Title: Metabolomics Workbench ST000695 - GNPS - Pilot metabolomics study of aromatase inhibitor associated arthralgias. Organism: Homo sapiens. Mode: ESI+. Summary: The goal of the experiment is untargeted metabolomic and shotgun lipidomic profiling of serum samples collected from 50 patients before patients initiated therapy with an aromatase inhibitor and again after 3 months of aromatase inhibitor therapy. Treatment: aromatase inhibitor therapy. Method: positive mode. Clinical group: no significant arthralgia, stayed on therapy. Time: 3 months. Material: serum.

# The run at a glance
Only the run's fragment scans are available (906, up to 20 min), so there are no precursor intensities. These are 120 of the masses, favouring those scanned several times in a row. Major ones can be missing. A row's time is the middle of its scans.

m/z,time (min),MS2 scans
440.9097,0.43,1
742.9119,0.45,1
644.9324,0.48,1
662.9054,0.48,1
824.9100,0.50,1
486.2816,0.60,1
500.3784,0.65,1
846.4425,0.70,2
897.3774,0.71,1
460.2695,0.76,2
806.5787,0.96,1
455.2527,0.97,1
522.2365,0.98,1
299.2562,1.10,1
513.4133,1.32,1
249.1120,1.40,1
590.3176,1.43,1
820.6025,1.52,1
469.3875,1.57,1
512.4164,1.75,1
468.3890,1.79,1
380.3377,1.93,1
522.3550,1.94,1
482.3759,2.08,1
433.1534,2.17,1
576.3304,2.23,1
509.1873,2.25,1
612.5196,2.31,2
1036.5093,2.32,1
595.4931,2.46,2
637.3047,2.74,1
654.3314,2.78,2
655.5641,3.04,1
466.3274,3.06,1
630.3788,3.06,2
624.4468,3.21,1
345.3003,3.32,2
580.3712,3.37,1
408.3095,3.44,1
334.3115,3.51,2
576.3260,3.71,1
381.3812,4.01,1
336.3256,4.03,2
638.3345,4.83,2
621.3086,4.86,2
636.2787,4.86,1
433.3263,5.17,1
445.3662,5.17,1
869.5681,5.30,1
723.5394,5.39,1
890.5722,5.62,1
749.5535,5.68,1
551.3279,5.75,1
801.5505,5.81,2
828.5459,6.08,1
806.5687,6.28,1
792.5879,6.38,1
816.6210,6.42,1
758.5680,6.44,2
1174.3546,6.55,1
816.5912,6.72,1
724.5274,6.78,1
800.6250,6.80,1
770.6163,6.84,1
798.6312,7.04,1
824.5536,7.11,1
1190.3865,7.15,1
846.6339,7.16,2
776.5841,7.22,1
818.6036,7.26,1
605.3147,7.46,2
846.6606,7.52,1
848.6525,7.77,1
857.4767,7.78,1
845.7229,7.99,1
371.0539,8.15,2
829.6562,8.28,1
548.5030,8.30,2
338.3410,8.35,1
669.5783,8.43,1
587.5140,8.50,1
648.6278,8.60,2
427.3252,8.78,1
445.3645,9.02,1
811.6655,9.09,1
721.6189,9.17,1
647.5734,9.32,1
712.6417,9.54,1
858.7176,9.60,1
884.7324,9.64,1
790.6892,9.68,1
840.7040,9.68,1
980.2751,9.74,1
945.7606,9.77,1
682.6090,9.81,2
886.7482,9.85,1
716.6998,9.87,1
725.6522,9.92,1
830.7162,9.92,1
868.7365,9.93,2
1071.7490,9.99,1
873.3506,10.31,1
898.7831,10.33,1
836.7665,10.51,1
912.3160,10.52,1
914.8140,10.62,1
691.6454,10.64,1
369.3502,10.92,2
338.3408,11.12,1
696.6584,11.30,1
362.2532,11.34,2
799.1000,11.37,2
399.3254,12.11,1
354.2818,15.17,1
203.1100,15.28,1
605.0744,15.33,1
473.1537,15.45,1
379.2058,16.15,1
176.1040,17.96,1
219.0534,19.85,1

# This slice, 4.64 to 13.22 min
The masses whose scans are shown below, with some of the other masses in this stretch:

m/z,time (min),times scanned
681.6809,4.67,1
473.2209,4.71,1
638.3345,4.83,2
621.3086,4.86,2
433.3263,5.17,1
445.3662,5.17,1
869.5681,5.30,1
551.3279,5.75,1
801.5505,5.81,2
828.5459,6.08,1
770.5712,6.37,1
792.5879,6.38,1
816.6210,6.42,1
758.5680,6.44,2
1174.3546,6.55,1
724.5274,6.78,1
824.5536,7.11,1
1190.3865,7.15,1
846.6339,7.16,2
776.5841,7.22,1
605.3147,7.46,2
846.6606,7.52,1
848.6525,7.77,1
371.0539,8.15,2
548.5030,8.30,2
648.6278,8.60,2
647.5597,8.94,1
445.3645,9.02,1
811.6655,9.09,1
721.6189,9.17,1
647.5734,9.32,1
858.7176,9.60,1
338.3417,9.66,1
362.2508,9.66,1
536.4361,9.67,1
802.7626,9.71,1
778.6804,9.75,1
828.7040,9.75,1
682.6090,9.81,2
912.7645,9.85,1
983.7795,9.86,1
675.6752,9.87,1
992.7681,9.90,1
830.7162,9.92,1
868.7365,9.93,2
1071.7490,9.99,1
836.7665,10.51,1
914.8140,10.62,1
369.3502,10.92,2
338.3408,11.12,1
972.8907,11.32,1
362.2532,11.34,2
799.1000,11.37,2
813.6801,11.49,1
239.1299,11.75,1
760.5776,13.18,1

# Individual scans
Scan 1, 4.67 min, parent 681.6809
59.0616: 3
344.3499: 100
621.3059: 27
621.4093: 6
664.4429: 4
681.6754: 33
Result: Candidate ion formulas, none certain: C43H89N2O3+, score 0.39.

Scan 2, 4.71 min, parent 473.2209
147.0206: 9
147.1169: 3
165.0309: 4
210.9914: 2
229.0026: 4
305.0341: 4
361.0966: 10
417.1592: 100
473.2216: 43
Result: Neutral losses: C4H8 to 417.1592. Candidate ion formulas, none certain: C23H39O6P2+, score 0.15.

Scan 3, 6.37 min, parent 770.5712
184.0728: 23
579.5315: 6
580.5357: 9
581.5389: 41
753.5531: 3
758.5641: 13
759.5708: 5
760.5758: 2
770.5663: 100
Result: Best ion formula, uncertain: C40H83NO10P+. The selected precursor is its M+2 isotope peak. (p = 0.53)

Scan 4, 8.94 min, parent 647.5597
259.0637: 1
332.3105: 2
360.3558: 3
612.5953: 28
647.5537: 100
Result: Best ion formula, uncertain: C39H76NaO5+.

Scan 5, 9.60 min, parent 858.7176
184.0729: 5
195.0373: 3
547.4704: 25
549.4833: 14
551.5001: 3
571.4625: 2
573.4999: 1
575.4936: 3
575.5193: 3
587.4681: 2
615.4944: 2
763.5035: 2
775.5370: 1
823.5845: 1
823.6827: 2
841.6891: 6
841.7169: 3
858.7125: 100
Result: Best ion formula, uncertain: C53H96NO7+.

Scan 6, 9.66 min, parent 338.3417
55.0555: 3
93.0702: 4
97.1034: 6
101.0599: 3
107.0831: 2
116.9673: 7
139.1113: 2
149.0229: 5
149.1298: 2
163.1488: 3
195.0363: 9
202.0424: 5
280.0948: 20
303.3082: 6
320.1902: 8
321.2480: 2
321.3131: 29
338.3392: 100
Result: Neutral losses: H2O + NH3 to 303.3082. Fragments: 321.3131 C22H41O+, 93.0702 C7H9+. Composition C22H44NO+; not identified further.

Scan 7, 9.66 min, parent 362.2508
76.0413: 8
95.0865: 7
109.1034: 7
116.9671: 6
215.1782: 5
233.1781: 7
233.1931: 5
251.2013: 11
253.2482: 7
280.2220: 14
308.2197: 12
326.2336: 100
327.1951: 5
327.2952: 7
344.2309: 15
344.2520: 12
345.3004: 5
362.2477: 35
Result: Neutral losses: 2 H2O to 326.2336, 3 H2O to 308.2197. Ion C18H36NO6+, likely [M+H]+ of C18H35NO6; structure open. (p = 0.92). Class: Carboxylic acids and derivatives. A better scan would help confirm this.
Structure candidates for C18H35NO6 [M+H]+, most likely first:
  O=C(O)CNC(=O)CCCCCCCC(O)C(O)CCCCCCO (in silico): 0.17
  not listed: 0.83

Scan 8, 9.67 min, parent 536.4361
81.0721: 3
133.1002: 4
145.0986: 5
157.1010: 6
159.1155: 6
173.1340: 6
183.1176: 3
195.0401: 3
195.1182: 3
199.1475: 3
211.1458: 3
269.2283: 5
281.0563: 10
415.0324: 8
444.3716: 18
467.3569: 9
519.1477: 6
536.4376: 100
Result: Not annotated.

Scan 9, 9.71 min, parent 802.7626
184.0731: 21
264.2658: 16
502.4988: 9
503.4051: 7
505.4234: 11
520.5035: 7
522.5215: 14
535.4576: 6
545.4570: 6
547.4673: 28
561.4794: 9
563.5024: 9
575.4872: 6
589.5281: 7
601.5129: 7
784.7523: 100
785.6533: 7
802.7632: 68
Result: Neutral losses: H2O to 784.7523. Ion C52H100NO4+, likely [M+H]+ of C52H99NO4; structure open. (p = 0.83).
Structure candidates for C52H99NO4 [M+H]+, most likely first:
  CCCCCCCCC=CCCCCCCCC(=O)OCC(NC(=O)CCCCCCCCCCCCCCC)C(O)C=CCCCCCCCCCCCCC: 0.52
  CCCCCCCCC=CCCCCCCCC(=O)NC(COC(=O)CCCCCCCCCCCCCCC)C(O)C=CCCCCCCCCCCCCC: 0.16
  not listed: 0.32

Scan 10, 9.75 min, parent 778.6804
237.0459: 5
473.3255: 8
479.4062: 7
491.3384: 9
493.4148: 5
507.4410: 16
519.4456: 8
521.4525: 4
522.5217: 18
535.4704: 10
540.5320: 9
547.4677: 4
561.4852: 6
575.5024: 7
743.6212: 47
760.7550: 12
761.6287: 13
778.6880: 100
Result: Composition C48H92NO6+; not identified further.

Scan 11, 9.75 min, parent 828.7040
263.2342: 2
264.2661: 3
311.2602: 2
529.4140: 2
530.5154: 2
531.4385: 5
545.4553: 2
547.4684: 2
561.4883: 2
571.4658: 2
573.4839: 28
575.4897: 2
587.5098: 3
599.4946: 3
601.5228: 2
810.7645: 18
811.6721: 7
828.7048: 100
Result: Best ion formula, uncertain: C52H94NO6+.

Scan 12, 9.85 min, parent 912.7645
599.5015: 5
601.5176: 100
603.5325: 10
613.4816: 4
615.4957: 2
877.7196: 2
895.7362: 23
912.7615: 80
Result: Best ion formula, uncertain: C57H102NO7+.

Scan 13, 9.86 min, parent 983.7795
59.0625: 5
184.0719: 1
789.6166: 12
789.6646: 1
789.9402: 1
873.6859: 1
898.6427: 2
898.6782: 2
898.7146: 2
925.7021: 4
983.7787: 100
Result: Best ion formula, uncertain: C63H103N2O6+. This ion alone may not settle the call. (p = 0.60)

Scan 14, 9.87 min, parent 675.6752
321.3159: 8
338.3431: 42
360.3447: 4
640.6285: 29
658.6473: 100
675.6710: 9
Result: Best ion formula, uncertain: C44H87N2O2+. This ion alone may not settle the call. (p = 0.59)

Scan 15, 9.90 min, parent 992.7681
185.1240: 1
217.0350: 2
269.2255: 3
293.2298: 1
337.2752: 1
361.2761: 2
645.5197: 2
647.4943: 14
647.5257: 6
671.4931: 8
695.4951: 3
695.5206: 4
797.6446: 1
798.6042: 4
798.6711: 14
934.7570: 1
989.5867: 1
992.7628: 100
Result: Fragment formulas: 798.6042 C52H80NO5+, 797.6446 C54H85O4+, 695.5206 C44H71O6+, 645.5197 C44H69O3+, 361.2761 C23H37O3+, 269.2255 C20H29+. Best ion formula, uncertain: C65H102NO6+. (p = 0.81)

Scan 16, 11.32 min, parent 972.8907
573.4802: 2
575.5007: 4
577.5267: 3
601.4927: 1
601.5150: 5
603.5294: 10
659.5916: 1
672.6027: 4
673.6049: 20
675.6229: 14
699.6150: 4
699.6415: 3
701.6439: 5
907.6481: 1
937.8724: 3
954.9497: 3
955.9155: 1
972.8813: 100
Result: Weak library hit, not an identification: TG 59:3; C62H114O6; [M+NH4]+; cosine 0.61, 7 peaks. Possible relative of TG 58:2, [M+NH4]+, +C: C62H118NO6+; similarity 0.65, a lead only.

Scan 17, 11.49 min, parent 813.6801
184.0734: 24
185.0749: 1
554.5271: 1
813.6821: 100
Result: Likely the lipid SM 42:2;O2 (C47H93N2O6P, [M+H]+). (p = 0.82)

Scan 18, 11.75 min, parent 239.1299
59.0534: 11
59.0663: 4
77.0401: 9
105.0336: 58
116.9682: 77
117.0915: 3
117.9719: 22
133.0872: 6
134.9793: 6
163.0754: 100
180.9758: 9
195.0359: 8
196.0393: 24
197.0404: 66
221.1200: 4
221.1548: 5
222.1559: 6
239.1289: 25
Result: Ion C13H19O4+, likely [M+H]+ of C13H18O4; structure open.

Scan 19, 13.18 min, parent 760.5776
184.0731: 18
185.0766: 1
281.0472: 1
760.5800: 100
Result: Ion C42H83NO8P+, likely [M+H]+ of C42H82NO8P; structure open. (p = 0.82)

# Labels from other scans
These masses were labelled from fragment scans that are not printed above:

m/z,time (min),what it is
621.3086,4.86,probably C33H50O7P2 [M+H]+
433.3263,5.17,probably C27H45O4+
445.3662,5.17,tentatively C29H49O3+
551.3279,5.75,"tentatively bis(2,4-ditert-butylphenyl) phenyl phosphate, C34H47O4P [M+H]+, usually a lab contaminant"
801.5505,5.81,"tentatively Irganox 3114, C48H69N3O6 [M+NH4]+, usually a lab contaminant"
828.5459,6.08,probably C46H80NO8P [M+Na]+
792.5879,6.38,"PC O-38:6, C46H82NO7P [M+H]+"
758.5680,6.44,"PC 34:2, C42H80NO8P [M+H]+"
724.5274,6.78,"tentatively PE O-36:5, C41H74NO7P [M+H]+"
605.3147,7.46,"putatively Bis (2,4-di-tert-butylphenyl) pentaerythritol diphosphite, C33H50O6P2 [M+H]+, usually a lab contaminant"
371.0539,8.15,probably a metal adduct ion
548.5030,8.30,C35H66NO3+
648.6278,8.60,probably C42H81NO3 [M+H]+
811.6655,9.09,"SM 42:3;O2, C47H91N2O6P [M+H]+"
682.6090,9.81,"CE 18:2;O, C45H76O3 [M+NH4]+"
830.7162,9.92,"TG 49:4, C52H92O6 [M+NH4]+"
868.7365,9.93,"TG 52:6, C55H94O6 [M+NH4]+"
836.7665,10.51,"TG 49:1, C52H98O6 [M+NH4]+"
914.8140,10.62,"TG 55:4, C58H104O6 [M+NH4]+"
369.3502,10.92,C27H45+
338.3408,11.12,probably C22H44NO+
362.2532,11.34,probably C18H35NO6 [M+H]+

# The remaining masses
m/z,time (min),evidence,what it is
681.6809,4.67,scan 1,unknown
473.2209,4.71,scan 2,unknown
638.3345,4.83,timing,probably [M+NH4]+ of the molecule that gives 621.3086 (C33H50O7P2)
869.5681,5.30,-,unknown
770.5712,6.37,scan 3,perhaps an isotope peak of C40H83NO10P+
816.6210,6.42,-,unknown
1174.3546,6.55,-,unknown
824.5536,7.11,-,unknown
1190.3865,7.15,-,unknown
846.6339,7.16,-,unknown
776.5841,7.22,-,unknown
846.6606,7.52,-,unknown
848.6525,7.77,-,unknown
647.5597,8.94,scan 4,tentatively C39H76NaO5+
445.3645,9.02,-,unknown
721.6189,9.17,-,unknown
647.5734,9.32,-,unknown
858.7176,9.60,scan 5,tentatively C53H96NO7+
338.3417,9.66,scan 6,probably C22H44NO+
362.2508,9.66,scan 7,probably C18H35NO6 [M+H]+
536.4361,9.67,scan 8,unknown
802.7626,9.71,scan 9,probably C52H99NO4 [M+H]+
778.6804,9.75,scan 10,probably C48H92NO6+
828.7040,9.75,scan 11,tentatively C52H94NO6+
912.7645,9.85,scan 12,tentatively C57H102NO7+
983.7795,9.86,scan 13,tentatively C63H103N2O6+
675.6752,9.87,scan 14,tentatively C44H87N2O2+
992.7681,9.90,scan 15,tentatively C65H102NO6+
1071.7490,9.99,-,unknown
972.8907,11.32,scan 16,unknown
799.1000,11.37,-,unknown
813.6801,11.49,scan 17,"likely SM 42:2;O2, C47H93N2O6P [M+H]+"
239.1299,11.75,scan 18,probably C13H18O4 [M+H]+
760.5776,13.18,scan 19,probably C42H82NO8P [M+H]+

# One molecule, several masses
- At 4.86 min, 2 masses probably come from one molecule, C33H50O7P2: 621.3086 [M+H]+ and 638.3345 [M+NH4]+.